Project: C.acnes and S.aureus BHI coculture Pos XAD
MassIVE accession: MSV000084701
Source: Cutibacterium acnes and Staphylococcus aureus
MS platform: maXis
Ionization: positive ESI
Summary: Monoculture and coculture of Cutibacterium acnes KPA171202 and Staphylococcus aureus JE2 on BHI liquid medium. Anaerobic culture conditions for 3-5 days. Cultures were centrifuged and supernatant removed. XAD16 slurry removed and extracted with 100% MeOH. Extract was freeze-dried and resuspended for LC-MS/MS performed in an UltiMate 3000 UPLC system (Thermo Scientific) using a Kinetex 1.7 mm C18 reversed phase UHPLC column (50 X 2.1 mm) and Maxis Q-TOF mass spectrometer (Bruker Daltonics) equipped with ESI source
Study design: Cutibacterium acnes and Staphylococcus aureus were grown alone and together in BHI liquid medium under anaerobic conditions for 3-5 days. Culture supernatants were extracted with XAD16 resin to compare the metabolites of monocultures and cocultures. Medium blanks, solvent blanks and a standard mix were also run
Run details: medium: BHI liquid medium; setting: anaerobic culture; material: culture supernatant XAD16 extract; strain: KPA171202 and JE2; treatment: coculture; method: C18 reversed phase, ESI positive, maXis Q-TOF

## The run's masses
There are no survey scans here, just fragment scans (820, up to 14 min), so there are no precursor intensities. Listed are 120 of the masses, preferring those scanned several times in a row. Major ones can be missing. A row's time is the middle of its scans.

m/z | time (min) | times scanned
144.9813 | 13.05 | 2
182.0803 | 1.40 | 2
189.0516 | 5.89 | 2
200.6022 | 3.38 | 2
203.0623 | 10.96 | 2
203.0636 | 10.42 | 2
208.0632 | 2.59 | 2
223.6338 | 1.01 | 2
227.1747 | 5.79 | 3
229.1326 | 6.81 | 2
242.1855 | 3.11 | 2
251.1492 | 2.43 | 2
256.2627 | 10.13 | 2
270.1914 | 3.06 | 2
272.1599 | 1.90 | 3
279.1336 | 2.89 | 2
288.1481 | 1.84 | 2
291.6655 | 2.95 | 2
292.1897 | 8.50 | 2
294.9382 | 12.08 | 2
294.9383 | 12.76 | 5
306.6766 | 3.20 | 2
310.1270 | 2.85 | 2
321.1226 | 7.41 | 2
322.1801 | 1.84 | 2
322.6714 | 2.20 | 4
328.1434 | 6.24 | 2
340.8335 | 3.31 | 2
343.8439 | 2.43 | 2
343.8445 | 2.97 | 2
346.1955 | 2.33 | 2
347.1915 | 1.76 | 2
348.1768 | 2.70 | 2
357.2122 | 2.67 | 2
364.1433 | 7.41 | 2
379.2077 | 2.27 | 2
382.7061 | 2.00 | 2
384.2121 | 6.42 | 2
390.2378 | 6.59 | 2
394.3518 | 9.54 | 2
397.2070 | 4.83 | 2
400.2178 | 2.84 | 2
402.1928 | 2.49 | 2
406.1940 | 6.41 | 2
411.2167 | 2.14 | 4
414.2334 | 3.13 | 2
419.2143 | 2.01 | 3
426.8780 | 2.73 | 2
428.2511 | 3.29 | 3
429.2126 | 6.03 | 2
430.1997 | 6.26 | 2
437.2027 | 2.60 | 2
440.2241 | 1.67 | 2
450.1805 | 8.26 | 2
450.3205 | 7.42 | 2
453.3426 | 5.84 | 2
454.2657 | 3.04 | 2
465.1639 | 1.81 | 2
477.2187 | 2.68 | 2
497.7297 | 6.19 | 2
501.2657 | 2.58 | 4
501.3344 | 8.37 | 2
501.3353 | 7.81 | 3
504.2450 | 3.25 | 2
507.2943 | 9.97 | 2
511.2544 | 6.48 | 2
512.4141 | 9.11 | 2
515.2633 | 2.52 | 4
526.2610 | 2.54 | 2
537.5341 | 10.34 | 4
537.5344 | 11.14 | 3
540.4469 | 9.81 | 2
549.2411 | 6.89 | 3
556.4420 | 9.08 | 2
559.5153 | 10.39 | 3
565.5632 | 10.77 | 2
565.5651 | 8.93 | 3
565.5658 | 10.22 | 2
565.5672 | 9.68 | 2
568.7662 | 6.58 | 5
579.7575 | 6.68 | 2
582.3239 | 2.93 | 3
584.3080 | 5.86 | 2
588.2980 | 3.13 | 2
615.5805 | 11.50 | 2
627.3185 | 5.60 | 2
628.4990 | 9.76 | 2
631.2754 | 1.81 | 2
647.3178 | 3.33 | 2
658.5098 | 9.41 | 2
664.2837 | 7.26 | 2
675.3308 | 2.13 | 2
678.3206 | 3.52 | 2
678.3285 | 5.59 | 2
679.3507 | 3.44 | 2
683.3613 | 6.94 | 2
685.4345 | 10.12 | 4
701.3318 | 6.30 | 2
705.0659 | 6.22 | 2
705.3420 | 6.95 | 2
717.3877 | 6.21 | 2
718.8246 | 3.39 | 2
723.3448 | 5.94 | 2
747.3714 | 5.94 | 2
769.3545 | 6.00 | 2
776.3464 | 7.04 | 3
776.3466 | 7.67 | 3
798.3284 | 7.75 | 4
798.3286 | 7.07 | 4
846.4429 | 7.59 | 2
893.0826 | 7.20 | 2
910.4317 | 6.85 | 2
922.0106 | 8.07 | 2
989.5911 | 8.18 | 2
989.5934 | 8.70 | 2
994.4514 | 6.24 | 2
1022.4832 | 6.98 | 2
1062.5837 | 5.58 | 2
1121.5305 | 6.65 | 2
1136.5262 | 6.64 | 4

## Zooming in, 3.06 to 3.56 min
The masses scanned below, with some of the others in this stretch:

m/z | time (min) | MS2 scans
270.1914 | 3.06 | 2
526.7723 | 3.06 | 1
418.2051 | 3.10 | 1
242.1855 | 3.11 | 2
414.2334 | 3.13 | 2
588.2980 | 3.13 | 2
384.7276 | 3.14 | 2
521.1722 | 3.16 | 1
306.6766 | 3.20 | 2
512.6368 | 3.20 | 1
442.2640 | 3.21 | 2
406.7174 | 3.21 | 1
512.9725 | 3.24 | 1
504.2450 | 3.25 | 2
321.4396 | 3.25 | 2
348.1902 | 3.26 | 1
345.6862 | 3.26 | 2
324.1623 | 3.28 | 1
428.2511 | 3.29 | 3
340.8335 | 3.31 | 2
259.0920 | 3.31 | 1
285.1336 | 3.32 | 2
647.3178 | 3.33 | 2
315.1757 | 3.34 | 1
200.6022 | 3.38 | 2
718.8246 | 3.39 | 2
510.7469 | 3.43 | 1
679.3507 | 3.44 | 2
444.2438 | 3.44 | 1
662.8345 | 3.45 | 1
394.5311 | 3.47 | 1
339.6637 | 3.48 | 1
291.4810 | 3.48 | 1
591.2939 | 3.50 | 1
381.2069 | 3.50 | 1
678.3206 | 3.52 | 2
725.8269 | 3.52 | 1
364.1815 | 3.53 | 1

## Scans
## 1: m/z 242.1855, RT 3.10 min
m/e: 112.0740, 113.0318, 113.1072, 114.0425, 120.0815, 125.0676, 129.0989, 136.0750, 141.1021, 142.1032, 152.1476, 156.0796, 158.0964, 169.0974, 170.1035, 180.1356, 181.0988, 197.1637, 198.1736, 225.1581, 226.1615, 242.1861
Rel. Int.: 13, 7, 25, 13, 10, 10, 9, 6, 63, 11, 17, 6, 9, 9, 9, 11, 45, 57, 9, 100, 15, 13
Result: Losses from the precursor: NH3 to 225.1581, CH3NO to 197.1637. Tentative formulas, best first: C12H24N3O2+, score 0.88. Top candidate: [M+H]+ of C12H23N3O2. Assuming C12H24N3O2+: assigned product ions: 225.1581 C12H21N2O2+, 197.1637 C11H21N2O+, 169.0974 C8H13N2O2+, 141.1021 C7H13N2O+, 113.1072 C6H13N2+. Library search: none.

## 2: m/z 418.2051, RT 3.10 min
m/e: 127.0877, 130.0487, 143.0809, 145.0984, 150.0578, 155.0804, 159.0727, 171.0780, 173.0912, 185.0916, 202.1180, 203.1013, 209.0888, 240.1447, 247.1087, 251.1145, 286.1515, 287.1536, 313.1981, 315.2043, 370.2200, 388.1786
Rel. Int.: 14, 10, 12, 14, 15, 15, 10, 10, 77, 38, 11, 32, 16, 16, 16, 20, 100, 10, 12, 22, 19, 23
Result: By mass alone: 173.0912 C7H13N2O3+, 155.0804 C7H11N2O2+, 143.0809 C6H11N2O2+. No confident formula. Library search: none.

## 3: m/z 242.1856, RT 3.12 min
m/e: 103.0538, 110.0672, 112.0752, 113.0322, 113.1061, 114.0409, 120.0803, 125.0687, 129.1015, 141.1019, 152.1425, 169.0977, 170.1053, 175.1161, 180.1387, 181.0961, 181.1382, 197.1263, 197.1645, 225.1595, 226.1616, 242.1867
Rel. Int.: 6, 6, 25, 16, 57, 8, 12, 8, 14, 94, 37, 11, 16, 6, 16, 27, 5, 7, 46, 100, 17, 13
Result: C12H24N3O2+; most likely C12H23N3O2 as [M+H]+. No structure assigned.
Peak assignments:
m/z 103.0538 C8H7+
m/z 112.0752 C6H10NO+
m/z 113.1061 C6H13N2+
m/z 120.0803 C8H10N+
m/z 129.1015 C6H13N2O+
m/z 141.1019 C7H13N2O+
m/z 152.1425 C10H18N+ loss of C2H6N2O2
m/z 197.1645 C11H21N2O+ loss of CH3NO
m/z 225.1595 C12H21N2O2+ loss of NH3
m/z 242.1867 C12H24N3O2+ (precursor)
Structure candidates for C12H23N3O2 [M+H]+, most likely first:
3-(4-aminobutyl)-6-(2-methylpropyl)piperazine-2,5-dione, CC(C)CC1NC(=O)C(CCCCN)NC1=O, p=25%
3-(4-aminobutyl)-6-[(2S)-butan-2-yl]piperazine-2,5-dione, CCC(C)C1NC(=O)C(CCCCN)NC1=O (in silico), p=6%
something else, p=69%

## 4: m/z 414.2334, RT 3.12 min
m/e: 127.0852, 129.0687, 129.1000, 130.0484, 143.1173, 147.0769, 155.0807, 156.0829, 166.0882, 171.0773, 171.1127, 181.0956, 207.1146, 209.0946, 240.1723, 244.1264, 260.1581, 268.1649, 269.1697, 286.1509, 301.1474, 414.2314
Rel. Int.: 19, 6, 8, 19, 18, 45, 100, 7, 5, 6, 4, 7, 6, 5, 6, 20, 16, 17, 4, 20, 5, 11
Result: [M+H]+ of C18H31N5O6; a weak lead is CC(C)CC(NC(=O)CNC(=O)C1CCCN1)C(=O)NC(CCC(N)=O)C(=O)O or something close to it. Likely class: Polypeptides.
Peak assignments:
m/z 127.0852 C6H11N2O+
m/z 129.0687 C10H9+
m/z 143.1173 C7H15N2O+
m/z 155.0807 C7H11N2O2+
m/z 181.0956 C9H13N2O2+
m/z 209.0946 C15H13O+
m/z 268.1649 C13H22N3O3+
m/z 286.1509 C13H22N2O5+•
m/z 414.2314 C18H32N5O6+ (precursor)
Structure candidates for C18H31N5O6 [M+H]+, most likely first:
CC(C)CC(NC(=O)CNC(=O)C1CCCN1)C(=O)NC(CCC(N)=O)C(=O)O, p=19%
CCC(C)C(NC(=O)CNC(=O)C1CCCN1)C(=O)NC(CCC(N)=O)C(=O)O (in silico), p=5%
something else, p=76%

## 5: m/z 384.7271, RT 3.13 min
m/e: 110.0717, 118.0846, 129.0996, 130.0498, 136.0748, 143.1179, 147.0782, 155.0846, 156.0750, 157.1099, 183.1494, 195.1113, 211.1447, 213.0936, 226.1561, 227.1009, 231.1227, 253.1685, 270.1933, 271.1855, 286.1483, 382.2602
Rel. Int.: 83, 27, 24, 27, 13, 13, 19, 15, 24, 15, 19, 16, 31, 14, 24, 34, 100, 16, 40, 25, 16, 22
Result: By mass alone: 155.0846 C12H11+, 143.1179 C7H15N2O+, 136.0748 C8H10NO+, 130.0498 C5H8NO3+. No confident formula. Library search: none.

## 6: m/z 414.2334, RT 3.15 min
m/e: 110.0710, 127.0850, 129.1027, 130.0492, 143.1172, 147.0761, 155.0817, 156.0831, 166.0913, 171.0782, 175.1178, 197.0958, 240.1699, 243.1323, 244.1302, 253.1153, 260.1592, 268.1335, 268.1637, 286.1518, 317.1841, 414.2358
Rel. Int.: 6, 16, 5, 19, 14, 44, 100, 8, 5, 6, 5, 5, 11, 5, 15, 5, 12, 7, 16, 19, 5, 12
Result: [M+H]+ of C18H31N5O6; a weak lead is CC(C)CC(NC(=O)CNC(=O)C1CCCN1)C(=O)NC(CCC(N)=O)C(=O)O or something close to it. Likely class: Polypeptides.
Peak assignments:
m/z 110.0710 C5H8N3+
m/z 129.1027 C6H13N2O+
m/z 130.0492 C5H8NO3+
m/z 143.1172 C7H15N2O+
m/z 147.0761 C5H11N2O3+
m/z 155.0817 C7H11N2O2+
m/z 175.1178 C6H15N4O2+
m/z 197.0958 C14H13O+
m/z 240.1699 C12H22N3O2+
m/z 243.1323 C11H19N2O4+
m/z 260.1592 C11H22N3O4+
m/z 268.1637 C13H22N3O3+
m/z 286.1518 C13H22N2O5+•
m/z 414.2358 C18H32N5O6+ (precursor)
Structure candidates for C18H31N5O6 [M+H]+, most likely first:
CC(C)CC(NC(=O)CNC(=O)C1CCCN1)C(=O)NC(CCC(N)=O)C(=O)O, p=19%
CCC(C)C(NC(=O)CNC(=O)C1CCCN1)C(=O)NC(CCC(N)=O)C(=O)O (in silico), p=5%
something else, p=76%

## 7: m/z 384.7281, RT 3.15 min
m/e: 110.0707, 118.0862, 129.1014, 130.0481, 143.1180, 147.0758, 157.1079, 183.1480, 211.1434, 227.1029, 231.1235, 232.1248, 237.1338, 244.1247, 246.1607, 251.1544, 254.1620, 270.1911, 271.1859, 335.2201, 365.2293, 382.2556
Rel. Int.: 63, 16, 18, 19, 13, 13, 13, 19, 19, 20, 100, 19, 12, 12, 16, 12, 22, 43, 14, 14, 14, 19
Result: By mass alone: 157.1079 C6H13N4O+, 147.0758 C5H11N2O3+, 129.1014 C6H13N2O+, 118.0862 C5H12NO2+, 110.0707 C5H8N3+. No confident formula. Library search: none.

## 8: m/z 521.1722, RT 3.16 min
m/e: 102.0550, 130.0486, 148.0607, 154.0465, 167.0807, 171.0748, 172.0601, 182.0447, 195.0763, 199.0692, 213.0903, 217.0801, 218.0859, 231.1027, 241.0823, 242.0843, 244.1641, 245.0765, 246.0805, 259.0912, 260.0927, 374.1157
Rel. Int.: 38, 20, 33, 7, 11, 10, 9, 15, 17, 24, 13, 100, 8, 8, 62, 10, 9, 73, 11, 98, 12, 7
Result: C19H29N4O13+; most likely C19H28N4O13 as [M+H]+. No structure assigned.
Peak assignments:
m/z 102.0550 C4H8NO2+
m/z 130.0486 C5H8NO3+
m/z 148.0607 C5H10NO4+
m/z 167.0807 C8H11N2O2+
m/z 171.0748 C7H11N2O3+
m/z 172.0601 C7H10NO4+
m/z 182.0447 C8H8NO4+
m/z 195.0763 C9H11N2O3+
m/z 213.0903 C14H13O2+
m/z 217.0801 C8H13N2O5+
m/z 244.1641 C11H22N3O3+
m/z 245.0765 C9H13N2O6+
m/z 259.0912 C10H15N2O6+
Structure candidates for C19H28N4O13 [M+H]+, most likely first:
NC(CC(=O)O)C(=O)NC(CCC(=O)O)C(=O)NC(CCC(=O)O)C(=O)NC(CCC(=O)O)C(=O)O (in silico), p=9%
NC(CC(=O)O)C(=O)NC(CCC(=O)O)C(=O)NC(CCC(=O)NC(CCC(=O)O)C(=O)O)C(=O)O (in silico), p=3%
something else, p=88%

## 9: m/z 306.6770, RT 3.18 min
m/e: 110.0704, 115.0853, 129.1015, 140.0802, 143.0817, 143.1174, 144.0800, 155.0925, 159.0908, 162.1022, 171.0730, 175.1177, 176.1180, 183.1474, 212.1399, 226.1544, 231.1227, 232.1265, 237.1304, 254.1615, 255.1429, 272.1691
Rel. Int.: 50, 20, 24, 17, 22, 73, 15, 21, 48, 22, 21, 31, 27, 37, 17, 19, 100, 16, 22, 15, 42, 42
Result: No confident formula. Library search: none.

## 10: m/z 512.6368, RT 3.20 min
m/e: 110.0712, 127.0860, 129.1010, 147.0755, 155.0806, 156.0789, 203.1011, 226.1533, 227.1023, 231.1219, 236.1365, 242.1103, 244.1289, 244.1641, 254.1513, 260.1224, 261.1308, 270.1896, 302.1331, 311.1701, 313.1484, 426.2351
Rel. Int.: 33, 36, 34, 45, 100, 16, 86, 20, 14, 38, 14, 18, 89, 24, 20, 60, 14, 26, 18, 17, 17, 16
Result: By mass alone: 155.0806 C7H11N2O2+, 147.0755 C5H11N2O3+, 127.0860 C6H11N2O+, 110.0712 C5H8N3+. No confident formula. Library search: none.

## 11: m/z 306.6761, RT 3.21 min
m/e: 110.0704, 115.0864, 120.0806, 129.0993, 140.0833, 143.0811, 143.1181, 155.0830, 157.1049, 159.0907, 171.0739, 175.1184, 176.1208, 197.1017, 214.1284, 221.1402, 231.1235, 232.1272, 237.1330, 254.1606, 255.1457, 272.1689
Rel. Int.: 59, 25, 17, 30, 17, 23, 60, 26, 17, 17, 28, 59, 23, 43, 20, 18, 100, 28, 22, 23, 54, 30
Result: No confident formula. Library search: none.

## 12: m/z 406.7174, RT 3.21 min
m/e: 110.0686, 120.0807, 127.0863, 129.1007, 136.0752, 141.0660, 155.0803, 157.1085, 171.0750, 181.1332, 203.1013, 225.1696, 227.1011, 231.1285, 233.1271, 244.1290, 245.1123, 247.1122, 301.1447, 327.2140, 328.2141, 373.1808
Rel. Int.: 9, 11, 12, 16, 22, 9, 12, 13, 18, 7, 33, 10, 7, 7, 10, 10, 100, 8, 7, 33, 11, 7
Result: By mass alone: 136.0752 C8H10NO+, 127.0863 C6H11N2O+, 120.0807 C8H10N+. No confident formula. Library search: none.

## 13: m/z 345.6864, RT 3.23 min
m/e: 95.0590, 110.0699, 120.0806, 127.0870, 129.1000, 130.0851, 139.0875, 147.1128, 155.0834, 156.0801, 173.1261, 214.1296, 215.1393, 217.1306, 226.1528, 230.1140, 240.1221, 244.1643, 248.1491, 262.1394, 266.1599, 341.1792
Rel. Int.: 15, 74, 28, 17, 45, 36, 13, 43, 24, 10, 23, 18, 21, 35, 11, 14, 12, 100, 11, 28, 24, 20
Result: By mass alone: 120.0806 C8H10N+. No confident formula. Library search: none.

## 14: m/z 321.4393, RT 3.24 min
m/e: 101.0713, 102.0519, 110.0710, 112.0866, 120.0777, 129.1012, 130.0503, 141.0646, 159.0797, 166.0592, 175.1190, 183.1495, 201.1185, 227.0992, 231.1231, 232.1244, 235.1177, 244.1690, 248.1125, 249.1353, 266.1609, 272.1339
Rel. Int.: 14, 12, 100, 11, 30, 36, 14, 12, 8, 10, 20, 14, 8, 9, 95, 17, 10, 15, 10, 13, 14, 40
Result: By mass alone: 112.0866 C5H10N3+, 110.0710 C5H8N3+. No confident formula. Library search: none.

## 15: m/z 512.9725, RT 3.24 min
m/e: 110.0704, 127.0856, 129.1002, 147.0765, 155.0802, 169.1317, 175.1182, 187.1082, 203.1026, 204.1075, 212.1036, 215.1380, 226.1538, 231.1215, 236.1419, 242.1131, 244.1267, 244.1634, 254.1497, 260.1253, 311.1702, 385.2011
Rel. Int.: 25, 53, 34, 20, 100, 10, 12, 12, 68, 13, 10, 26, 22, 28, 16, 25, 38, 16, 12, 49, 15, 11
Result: By mass alone: 127.0856 C6H11N2O+, 110.0704 C5H8N3+. No confident formula. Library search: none.

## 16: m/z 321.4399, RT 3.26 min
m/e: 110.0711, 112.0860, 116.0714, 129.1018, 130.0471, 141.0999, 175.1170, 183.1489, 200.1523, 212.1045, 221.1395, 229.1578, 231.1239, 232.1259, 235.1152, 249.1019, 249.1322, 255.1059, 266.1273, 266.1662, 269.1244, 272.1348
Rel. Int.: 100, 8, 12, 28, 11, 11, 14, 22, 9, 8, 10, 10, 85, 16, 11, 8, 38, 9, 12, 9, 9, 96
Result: By mass alone: 112.0860 C5H10N3+, 110.0711 C5H8N3+. No confident formula. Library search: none.

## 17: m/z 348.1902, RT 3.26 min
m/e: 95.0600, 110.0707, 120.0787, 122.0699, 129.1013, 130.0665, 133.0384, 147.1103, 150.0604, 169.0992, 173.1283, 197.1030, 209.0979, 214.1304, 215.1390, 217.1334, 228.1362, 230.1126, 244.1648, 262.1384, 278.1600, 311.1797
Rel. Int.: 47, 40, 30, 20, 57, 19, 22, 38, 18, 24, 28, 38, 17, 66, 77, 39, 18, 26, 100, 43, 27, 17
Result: By mass alone: 173.1283 C8H17N2O2+, 129.1013 C6H13N2O+, 110.0707 C5H8N3+, 95.0600 C5H7N2+. No confident formula. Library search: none.

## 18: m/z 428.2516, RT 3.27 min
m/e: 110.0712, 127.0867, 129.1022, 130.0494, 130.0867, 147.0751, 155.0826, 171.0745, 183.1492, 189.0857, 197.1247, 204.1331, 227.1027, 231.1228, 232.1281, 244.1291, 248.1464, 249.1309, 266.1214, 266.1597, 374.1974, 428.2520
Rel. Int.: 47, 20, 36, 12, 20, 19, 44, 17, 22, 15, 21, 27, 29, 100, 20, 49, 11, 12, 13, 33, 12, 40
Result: By mass alone: 130.0494 C5H8NO3+, 129.1022 C6H13N2O+, 110.0712 C5H8N3+. No confident formula. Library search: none.

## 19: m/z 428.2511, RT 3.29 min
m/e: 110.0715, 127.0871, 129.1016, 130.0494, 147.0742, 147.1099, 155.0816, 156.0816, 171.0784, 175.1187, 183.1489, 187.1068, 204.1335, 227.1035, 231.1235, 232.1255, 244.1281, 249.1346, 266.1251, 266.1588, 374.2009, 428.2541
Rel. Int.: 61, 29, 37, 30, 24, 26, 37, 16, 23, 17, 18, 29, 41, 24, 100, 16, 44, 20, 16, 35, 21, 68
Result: By mass alone: 130.0494 C5H8NO3+, 129.1016 C6H13N2O+. No confident formula. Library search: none.

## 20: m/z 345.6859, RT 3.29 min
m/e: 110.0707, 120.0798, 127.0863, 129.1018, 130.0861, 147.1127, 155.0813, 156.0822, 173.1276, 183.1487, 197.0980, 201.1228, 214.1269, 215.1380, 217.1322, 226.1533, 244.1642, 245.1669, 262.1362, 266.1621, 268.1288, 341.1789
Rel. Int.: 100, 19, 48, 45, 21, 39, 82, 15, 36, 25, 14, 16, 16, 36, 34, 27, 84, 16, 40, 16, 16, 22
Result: By mass alone: 130.0861 C6H12NO2+, 129.1018 C6H13N2O+, 127.0863 C6H11N2O+, 120.0798 C8H10N+, 110.0707 C5H8N3+. No confident formula. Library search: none.

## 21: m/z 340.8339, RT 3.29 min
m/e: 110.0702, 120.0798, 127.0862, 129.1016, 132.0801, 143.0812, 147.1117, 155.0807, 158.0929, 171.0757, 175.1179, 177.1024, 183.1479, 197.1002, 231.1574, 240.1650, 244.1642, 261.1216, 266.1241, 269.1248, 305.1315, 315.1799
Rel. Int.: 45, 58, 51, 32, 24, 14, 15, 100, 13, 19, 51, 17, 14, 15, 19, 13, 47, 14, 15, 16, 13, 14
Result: By mass alone: 132.0801 C9H10N+, 129.1016 C6H13N2O+, 127.0862 C6H11N2O+, 120.0798 C8H10N+. No confident formula. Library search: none.

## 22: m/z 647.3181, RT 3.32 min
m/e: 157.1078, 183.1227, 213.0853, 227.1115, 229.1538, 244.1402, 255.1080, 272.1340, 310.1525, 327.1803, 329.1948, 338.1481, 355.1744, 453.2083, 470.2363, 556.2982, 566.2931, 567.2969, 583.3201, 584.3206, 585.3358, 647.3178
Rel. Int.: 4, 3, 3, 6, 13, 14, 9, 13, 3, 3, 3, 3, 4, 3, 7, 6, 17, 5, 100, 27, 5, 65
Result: Ion formula probably C26H47N8O9S+.

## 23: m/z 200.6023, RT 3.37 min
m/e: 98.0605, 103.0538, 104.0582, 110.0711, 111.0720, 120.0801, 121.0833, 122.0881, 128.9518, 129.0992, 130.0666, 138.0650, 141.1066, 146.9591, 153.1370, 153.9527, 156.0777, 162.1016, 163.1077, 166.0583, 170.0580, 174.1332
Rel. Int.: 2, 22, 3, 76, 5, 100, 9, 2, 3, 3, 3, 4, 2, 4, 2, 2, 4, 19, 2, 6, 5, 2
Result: No confident formula. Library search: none.

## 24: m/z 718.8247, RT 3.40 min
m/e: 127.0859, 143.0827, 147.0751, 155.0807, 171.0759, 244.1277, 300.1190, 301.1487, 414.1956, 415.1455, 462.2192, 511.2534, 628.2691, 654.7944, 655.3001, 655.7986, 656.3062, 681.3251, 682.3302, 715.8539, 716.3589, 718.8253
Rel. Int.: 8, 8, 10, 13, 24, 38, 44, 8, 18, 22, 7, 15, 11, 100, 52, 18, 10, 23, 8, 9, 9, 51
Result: By mass alone: 171.0759 C7H11N2O3+, 155.0807 C7H11N2O2+, 127.0859 C6H11N2O+. No confident formula. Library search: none.

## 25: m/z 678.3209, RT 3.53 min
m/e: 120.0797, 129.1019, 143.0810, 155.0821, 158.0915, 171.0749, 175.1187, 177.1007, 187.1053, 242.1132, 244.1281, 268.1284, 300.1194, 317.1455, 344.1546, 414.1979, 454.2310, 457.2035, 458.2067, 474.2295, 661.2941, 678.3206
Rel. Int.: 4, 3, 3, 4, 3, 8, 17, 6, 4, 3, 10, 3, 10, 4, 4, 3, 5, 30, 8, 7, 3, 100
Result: Losses from the precursor: NH3 to 661.2941. By mass alone: 158.0915 C6H12N3O2+, 143.0810 C6H11N2O2+, 129.1019 C6H13N2O+. No confident formula. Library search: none.

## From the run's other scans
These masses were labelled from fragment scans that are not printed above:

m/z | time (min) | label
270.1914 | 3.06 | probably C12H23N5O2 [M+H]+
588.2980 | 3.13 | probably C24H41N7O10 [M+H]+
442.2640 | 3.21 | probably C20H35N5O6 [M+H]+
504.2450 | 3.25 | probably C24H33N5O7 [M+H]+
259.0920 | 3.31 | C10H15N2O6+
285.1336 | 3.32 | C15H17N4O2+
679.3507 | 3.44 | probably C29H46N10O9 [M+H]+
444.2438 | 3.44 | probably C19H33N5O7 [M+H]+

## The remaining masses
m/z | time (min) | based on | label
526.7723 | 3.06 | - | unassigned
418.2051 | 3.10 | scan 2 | unassigned
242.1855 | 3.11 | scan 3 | probably C12H23N3O2 [M+H]+
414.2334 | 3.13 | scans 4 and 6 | tentatively CC(C)CC(NC(=O)CNC(=O)C1CCCN1)C(=O)NC(CCC(N)=O)C(=O)O or an isomer, C18H31N5O6 [M+H]+
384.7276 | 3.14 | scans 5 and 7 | unassigned
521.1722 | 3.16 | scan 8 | probably C19H28N4O13 [M+H]+
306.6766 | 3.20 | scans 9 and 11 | unassigned
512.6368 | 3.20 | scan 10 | unassigned
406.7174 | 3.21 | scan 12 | unassigned
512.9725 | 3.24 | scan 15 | unassigned
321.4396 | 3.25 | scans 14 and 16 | unassigned
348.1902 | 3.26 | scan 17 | unassigned
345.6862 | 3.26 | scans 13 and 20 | unassigned
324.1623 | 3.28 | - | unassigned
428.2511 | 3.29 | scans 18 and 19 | unassigned
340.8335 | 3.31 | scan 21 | unassigned
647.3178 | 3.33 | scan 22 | tentatively C26H47N8O9S+
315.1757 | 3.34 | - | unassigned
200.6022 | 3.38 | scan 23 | unassigned
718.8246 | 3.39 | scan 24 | unassigned
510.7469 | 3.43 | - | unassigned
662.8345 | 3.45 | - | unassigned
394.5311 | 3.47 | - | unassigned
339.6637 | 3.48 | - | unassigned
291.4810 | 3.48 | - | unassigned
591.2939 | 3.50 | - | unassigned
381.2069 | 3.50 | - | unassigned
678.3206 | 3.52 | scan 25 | unassigned
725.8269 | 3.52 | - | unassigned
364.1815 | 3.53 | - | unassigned